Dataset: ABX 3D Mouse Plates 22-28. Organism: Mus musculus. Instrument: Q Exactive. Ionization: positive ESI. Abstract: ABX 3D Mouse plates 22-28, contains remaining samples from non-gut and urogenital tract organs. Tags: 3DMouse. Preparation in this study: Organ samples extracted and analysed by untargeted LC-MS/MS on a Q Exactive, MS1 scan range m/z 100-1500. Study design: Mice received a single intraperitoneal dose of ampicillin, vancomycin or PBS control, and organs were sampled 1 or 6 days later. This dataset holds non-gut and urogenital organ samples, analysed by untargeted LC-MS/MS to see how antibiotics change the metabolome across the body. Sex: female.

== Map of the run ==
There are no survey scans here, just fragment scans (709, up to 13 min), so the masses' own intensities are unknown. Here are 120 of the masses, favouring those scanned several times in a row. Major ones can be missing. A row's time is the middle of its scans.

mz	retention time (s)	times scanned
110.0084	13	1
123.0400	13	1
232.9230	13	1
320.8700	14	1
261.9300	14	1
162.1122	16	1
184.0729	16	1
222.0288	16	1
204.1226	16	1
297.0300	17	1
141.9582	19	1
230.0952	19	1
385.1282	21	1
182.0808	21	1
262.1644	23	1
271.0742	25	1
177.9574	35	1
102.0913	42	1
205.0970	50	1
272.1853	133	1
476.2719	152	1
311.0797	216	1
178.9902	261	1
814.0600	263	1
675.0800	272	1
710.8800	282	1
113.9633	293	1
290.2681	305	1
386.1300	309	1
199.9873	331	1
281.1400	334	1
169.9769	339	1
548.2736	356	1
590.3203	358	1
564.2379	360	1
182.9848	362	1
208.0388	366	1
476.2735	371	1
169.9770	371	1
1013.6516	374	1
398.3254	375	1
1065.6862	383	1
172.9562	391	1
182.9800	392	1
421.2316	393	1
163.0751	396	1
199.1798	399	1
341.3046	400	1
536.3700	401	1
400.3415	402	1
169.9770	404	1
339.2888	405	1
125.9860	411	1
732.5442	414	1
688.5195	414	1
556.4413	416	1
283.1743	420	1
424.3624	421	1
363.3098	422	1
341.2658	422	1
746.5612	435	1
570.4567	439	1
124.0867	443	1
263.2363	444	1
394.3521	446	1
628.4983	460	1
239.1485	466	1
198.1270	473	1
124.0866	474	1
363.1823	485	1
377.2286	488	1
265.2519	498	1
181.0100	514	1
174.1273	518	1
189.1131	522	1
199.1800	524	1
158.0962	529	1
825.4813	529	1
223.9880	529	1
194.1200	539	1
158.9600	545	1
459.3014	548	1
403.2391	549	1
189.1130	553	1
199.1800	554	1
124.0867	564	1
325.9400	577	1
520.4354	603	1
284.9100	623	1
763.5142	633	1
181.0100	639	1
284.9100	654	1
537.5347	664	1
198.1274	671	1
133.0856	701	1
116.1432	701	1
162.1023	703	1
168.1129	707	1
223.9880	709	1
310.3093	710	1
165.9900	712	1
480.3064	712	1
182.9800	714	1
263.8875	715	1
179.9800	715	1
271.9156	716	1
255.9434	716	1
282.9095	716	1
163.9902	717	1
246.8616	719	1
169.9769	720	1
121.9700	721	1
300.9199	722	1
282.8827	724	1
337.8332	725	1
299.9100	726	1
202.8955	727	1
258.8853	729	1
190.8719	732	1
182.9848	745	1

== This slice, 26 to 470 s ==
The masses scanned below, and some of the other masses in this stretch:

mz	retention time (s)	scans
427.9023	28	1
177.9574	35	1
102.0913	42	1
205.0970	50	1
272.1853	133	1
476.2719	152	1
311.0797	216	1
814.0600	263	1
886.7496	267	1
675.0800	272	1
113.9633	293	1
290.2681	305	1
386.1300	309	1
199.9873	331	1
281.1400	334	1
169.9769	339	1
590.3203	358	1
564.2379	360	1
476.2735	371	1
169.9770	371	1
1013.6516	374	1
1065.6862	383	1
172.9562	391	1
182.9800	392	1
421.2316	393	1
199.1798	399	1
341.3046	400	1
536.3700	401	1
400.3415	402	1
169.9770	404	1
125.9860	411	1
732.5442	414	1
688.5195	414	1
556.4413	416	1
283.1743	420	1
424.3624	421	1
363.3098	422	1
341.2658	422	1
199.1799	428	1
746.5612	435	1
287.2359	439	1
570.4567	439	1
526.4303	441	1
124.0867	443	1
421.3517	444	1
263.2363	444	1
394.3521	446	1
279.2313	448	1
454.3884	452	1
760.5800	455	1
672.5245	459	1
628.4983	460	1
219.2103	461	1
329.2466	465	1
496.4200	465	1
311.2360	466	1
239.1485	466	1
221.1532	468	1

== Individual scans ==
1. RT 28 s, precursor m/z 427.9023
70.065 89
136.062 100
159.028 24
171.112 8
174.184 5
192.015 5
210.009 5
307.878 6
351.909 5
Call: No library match. Formula: undetermined. By mass alone: 174.184 C10H24NO+, 171.112 C8H15N2O2+, 136.062 C5H6N5+, 70.065 C4H8N+.

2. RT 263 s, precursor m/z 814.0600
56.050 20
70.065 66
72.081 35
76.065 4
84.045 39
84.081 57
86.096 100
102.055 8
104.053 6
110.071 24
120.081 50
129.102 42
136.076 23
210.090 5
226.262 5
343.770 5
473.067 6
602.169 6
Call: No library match. Formula: undetermined. By mass alone: 136.076 C8H10NO+, 129.102 C6H13N2O+, 120.081 C8H10N+, 110.071 C5H8N3+, 102.055 C4H8NO2+, 86.096 C5H12N+, 84.081 C5H10N+, 84.045 C4H6NO+, 72.081 C4H10N+, 70.065 C4H8N+, 56.050 C3H6N+.

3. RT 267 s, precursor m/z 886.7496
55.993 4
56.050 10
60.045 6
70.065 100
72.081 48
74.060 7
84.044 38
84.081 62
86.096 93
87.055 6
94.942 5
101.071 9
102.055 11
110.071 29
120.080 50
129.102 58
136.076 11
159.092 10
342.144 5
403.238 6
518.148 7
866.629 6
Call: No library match. Formula: undetermined. By mass alone: 159.092 C10H11N2+, 136.076 C8H10NO+, 129.102 C6H13N2O+, 120.080 C8H10N+, 110.071 C5H8N3+, 102.055 C4H8NO2+, 101.071 C4H9N2O+, 87.055 C3H7N2O+, 86.096 C5H12N+, 84.081 C5H10N+, 84.044 C4H6NO+, 74.060 C3H8NO+, 72.081 C4H10N+, 70.065 C4H8N+, 60.045 C2H6NO+, 56.050 C3H6N+.

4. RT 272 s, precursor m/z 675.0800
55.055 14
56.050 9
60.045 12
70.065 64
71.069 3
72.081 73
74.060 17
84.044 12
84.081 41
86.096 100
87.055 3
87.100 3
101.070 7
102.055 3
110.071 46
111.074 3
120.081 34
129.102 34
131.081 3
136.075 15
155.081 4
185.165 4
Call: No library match. Formula: undetermined. By mass alone: 136.075 C8H10NO+, 129.102 C6H13N2O+, 120.081 C8H10N+, 110.071 C5H8N3+, 101.070 C4H9N2O+, 86.096 C5H12N+, 84.081 C5H10N+, 84.044 C4H6NO+, 74.060 C3H8NO+, 72.081 C4H10N+, 70.065 C4H8N+, 60.045 C2H6NO+, 56.050 C3H6N+, 55.055 C4H7+.

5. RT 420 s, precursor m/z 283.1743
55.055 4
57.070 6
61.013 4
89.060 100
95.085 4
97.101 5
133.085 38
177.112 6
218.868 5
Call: Ion formula C12H27O7+; adduct and structure open. (p = 1.00). Likely class: Organooxygen compounds.
Assigned peaks:
  55.055 C4H7+
  57.070 C4H9+
  89.060 C4H9O2+
  95.085 C7H11+
  97.101 C7H13+
  133.085 C6H13O3+
  177.112 C8H17O4+

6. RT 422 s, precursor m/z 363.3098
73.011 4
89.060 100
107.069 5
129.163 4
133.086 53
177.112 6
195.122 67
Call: C20H43O5+; most likely C20H42O5 as [M+H]+. No structure assigned. (p = 0.98). Likely class: Organooxygen compounds.
Assigned peaks:
  107.069 C4H11O3+
  129.163 C9H21+
  195.122 C8H19O5+

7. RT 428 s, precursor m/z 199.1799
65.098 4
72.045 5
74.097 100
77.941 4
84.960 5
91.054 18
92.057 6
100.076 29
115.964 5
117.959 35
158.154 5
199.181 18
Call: C11H23N2O+; most likely C11H22N2O as [M+H]+. No structure assigned. (p = 0.94). Likely class: Organic carbonic acids and derivatives.
Assigned peaks:
  72.045 C3H6NO+
  74.097 C4H12N+
  91.054 C7H7+
  100.076 C5H10NO+ loss of C6H13N
  158.154 C9H20NO+ loss of C2H3N
  199.181 C11H23N2O+ (precursor)
Possible structures for C11H22N2O [M+H]+ (probability):
  3-cyclohexyl-1,1-diethylurea, CCN(CC)C(=O)NC1CCCCC1 (0.38)
  none of these (0.62)

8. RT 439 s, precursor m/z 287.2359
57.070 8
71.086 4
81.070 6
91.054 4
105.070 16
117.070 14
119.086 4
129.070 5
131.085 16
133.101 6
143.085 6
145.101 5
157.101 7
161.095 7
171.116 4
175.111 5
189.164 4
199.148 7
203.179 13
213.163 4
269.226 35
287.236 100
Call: Ion formula C20H31O+; adduct and structure open. (p = 1.00).
Assigned peaks:
  57.070 C4H9+
  71.086 C5H11+
  81.070 C6H9+
  91.054 C7H7+
  105.070 C8H9+
  117.070 C9H9+
  119.086 C9H11+
  129.070 C10H9+
  131.085 C10H11+
  133.101 C10H13+
  143.085 C11H11+
  145.101 C11H13+
  157.101 C12H13+
  161.095 C11H13O+
  171.116 C13H15+
  175.111 C12H15O+
  189.164 C14H21+ loss of C6H10O
  199.148 C15H19+ loss of C5H12O
  203.179 C15H23+ loss of C5H8O
  213.163 C16H21+ loss of C4H10O
  269.226 C20H29+ loss of H2O
  287.236 C20H31O+ (precursor)

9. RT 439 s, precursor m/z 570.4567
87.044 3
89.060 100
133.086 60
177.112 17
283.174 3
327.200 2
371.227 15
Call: C29H64NO9+; most likely C29H60O9 as [M+NH4]+. No structure assigned. (p = 0.96).
Assigned peaks:
  89.060 C4H9O2+
  133.086 C6H13O3+
  177.112 C8H17O4+
  371.227 C16H35O9+
Possible structures for C29H60O9 [M+NH4]+ (probability):
  CCCCCCCCCCCC(C)OCCOCCOCCOCCOCCOCCOCCOCCO (0.26)
  CCCCCCCCCCCCCOCCOCCOCCOCCOCCOCCOCCOCCO (0.14)
  CCCCCCCCCCC(CC)OCCOCCOCCOCCOCCOCCOCCOCCO (in silico) (0.04)
  CCCCCCC(CCCCCC)OCCOCCOCCOCCOCCOCCOCCOCCO (in silico) (0.03)
  none of these (0.53)

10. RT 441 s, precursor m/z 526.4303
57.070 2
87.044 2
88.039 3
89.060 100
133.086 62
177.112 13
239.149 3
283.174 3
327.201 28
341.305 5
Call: C27H60NO8+; most likely C27H56O8 as [M+NH4]+. No structure assigned. (p = 0.99). Likely class: Organooxygen compounds.
Assigned peaks:
  327.201 C14H31O8+
Possible structures for C27H56O8 [M+NH4]+ (probability):
  CCCCCCCCCCCCCOCCOCCOCCOCCOCCOCCOCCO (0.19)
  CCCCCCCCCCCC(C)OCCOCCOCCOCCOCCOCCOCCO (in silico) (0.10)
  none of these (0.71)

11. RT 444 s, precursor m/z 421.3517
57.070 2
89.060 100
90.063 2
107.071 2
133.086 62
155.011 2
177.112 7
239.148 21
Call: C23H49O6+; most likely C23H48O6 as [M+H]+. No structure assigned. (p = 0.99). Likely class: Organooxygen compounds.
Assigned peaks:
  239.148 C10H23O6+
Possible structures for C23H48O6 [M+H]+ (probability):
  2-[2-[2-[2-(2-tridecoxyethoxy)ethoxy]ethoxy]ethoxy]ethanol, CCCCCCCCCCCCCOCCOCCOCCOCCOCCO (0.16)
  CCCCCCCCCCCC(C)OCCOCCOCCOCCOCCO (in silico) (0.08)
  none of these (0.76)

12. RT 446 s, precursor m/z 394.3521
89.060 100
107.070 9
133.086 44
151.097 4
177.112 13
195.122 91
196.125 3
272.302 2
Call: C21H48NO5+; most likely C21H44O5 as [M+NH4]+. No structure assigned. (p = 0.98). Likely class: Organooxygen compounds.
Assigned peaks:
  107.070 C4H11O3+
  195.122 C8H19O5+
Possible structures for C21H44O5 [M+NH4]+ (probability):
  2-[2-[2-(2-tridecoxyethoxy)ethoxy]ethoxy]ethanol, CCCCCCCCCCCCCOCCOCCOCCOCCO (0.13)
  2-[2-[2-(2-tridecan-7-yloxyethoxy)ethoxy]ethoxy]ethanol, CCCCCCC(CCCCCC)OCCOCCOCCOCCO (0.06)
  CCCCCCCCCCCC(C)OCCOCCOCCOCCO (in silico) (0.04)
  none of these (0.77)

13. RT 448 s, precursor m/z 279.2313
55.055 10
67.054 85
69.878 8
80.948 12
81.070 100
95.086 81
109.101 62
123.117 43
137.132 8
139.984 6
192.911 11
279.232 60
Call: Ion formula C18H31O2+; adduct and structure open. (p = 1.00). Likely class: Fatty Acyls.
Assigned peaks:
  55.055 C4H7+
  67.054 C5H7+
  81.070 C6H9+
  95.086 C7H11+
  109.101 C8H13+
  123.117 C9H15+
  137.132 C10H17+
  279.232 C18H31O2+ (precursor)

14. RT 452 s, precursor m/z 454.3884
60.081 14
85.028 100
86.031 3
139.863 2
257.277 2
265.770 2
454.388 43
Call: Ion formula C27H52NO4+; adduct and structure open. (p = 1.00). Likely class: Fatty Acyls.
Assigned peaks:
  60.081 C3H10N+
  85.028 C4H5O2+
  454.388 C27H52NO4+ (precursor)

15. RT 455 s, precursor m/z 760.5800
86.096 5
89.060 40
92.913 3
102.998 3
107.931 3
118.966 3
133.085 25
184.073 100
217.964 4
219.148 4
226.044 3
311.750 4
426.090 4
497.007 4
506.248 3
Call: Fragments are those of a phosphatidylcholine. Mass fits PC 34:1, C42H82NO8P, as [M+H]+.
Assigned peaks:
  86.096 C5H12N+
  184.073 C5H15NO4P+

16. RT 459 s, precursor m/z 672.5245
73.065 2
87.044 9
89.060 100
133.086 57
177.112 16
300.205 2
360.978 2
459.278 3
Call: C34H74NO11+; most likely C34H70O11 as [M+NH4]+. No structure assigned. (p = 0.91). Likely class: Organooxygen compounds.
Assigned peaks:
  87.044 C4H7O2+
  89.060 C4H9O2+
  133.086 C6H13O3+
  177.112 C8H17O4+
Possible structures for C34H70O11 [M+NH4]+ (probability):
  CCCCCCCCCCCCCCOCCOCCOCCOCCOCCOCCOCCOCCOCCOCCO (0.28)
  CCCCCCCCCCCCC(C)OCCOCCOCCOCCOCCOCCOCCOCCOCCOCCO (in silico) (0.05)
  none of these (0.67)

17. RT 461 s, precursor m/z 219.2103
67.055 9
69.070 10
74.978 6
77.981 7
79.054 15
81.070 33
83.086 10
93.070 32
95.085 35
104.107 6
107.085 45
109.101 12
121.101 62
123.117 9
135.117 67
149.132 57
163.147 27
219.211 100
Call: Ion formula C16H27+; adduct and structure open. (p = 1.00).
Assigned peaks:
  67.055 C5H7+
  69.070 C5H9+
  79.054 C6H7+
  81.070 C6H9+
  83.086 C6H11+
  93.070 C7H9+
  95.085 C7H11+
  107.085 C8H11+
  109.101 C8H13+
  121.101 C9H13+ loss of C7H14
  123.117 C9H15+ loss of C7H12
  135.117 C10H15+ loss of C6H12
  149.132 C11H17+ loss of C5H10
  163.147 C12H19+ loss of C4H8
  219.211 C16H27+ (precursor)

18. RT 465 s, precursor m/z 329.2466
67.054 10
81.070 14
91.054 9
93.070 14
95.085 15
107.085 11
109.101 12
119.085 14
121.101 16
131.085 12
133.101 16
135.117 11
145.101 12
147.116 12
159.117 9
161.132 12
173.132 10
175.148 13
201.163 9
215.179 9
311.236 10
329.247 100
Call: Ion formula C22H33O2+; adduct and structure open. (p = 1.00). Likely class: Fatty Acyls.
Assigned peaks:
  67.054 C5H7+
  81.070 C6H9+
  91.054 C7H7+
  93.070 C7H9+
  95.085 C7H11+
  107.085 C8H11+
  109.101 C8H13+
  119.085 C9H11+
  121.101 C9H13+
  131.085 C10H11+
  133.101 C10H13+
  135.117 C10H15+
  145.101 C11H13+
  147.116 C11H15+
  159.117 C12H15+
  161.132 C12H17+
  173.132 C13H17+
  175.148 C13H19+
  201.163 C15H21+
  215.179 C16H23+
  311.236 C22H31O+ loss of H2O
  329.247 C22H33O2+ (precursor)

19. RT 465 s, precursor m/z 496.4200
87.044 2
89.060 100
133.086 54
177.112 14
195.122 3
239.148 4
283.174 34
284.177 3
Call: C26H58NO7+; most likely C26H54O7 as [M+NH4]+. No structure assigned. (p = 0.92). Likely class: Organooxygen compounds.
Assigned peaks:
  239.148 C10H23O6+
  283.174 C12H27O7+

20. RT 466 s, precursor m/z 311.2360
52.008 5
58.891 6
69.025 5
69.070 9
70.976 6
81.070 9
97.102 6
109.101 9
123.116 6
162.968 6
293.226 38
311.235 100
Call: Ion formula C22H31O+; adduct and structure open. (p = 0.96).
Assigned peaks:
  69.070 C5H9+
  81.070 C6H9+
  97.102 C7H13+
  109.101 C8H13+
  123.116 C9H15+
  293.226 C22H29+ loss of H2O
  311.235 C22H31O+ (precursor)
Possible structures (probability):
  CC(C=CC1=C(C)CCCC1(C)C)=CC1=CC(=CC=O)CCC1 as [M+H]+ (0.11)
  CC12CCC(O)CC1CCC1C2CCC23CC=CC(=O)C2CCC13 as [M+H-H2O]+ (0.08)
  CC12CCC(O)CC1CCC1C2CCC23C(=O)C=CCC2CCC13 as [M+H-H2O]+ (0.05)
  none of these (0.76)

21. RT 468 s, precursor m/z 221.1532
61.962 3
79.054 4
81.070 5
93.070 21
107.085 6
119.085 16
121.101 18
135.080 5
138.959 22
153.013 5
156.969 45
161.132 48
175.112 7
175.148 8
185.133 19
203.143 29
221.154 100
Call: Ion formula C14H21O2+; adduct and structure open. (p = 1.00).
Assigned peaks:
  79.054 C6H7+
  81.070 C6H9+
  93.070 C7H9+
  107.085 C8H11+
  119.085 C9H11+
  121.101 C9H13+
  135.080 C9H11O+ loss of C5H10O
  161.132 C12H17+ loss of C2H4O2
  175.112 C12H15O+ loss of C2H6O
  175.148 C13H19+ loss of CH2O2
  185.133 C14H17+ loss of 2 H2O
  203.143 C14H19O+ loss of H2O
  221.154 C14H21O2+ (precursor)

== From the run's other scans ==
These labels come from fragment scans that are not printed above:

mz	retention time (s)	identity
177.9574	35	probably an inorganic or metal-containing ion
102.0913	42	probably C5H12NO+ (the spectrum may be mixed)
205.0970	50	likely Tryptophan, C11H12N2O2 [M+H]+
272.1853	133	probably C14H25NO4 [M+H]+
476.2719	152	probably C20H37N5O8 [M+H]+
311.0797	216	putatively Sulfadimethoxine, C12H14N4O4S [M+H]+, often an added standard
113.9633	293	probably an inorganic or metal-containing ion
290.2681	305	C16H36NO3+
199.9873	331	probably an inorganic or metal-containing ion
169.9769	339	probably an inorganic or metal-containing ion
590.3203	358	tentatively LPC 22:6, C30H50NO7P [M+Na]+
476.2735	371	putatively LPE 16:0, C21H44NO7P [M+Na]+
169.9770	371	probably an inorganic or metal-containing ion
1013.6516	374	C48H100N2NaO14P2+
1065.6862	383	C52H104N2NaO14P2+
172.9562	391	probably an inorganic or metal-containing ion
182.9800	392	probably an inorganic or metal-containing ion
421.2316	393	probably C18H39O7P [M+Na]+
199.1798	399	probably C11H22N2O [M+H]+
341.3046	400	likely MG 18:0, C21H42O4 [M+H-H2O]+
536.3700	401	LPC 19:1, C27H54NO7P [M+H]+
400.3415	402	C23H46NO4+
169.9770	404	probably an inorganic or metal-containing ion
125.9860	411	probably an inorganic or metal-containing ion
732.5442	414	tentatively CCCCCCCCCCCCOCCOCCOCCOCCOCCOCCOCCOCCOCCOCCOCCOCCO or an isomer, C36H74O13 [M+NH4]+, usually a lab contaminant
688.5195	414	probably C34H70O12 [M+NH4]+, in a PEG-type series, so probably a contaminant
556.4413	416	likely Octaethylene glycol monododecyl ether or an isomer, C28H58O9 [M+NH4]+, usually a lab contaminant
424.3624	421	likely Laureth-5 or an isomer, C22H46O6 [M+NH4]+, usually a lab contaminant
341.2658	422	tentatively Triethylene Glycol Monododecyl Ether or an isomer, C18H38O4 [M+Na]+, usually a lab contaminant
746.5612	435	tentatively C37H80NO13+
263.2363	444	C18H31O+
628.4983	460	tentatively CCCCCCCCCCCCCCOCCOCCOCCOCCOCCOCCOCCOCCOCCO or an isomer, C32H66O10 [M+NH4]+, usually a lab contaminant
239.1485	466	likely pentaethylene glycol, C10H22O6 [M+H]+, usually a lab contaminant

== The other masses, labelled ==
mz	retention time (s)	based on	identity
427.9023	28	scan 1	unassigned
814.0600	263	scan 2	unassigned
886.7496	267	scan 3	unassigned
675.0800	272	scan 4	unassigned
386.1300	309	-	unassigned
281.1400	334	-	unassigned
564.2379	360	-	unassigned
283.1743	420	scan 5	C12H27O7+
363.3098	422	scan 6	probably C20H42O5 [M+H]+
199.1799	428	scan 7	probably C11H22N2O [M+H]+
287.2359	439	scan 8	C20H31O+
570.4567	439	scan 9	probably C29H60O9 [M+NH4]+
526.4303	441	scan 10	probably C27H56O8 [M+NH4]+
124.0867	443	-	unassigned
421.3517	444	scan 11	probably C23H48O6 [M+H]+
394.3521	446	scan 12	probably C21H44O5 [M+NH4]+
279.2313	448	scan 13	C18H31O2+
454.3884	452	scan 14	C27H52NO4+
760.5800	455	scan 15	PC 34:1, C42H82NO8P [M+H]+, though it lies in a PEG-type series
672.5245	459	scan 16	probably C34H70O11 [M+NH4]+, in a PEG-type series, so probably a contaminant
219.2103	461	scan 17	C16H27+
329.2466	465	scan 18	C22H33O2+
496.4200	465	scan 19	probably C26H54O7 [M+NH4]+, in a PEG-type series, so probably a contaminant
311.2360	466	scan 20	C22H31O+
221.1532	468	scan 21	C14H21O2+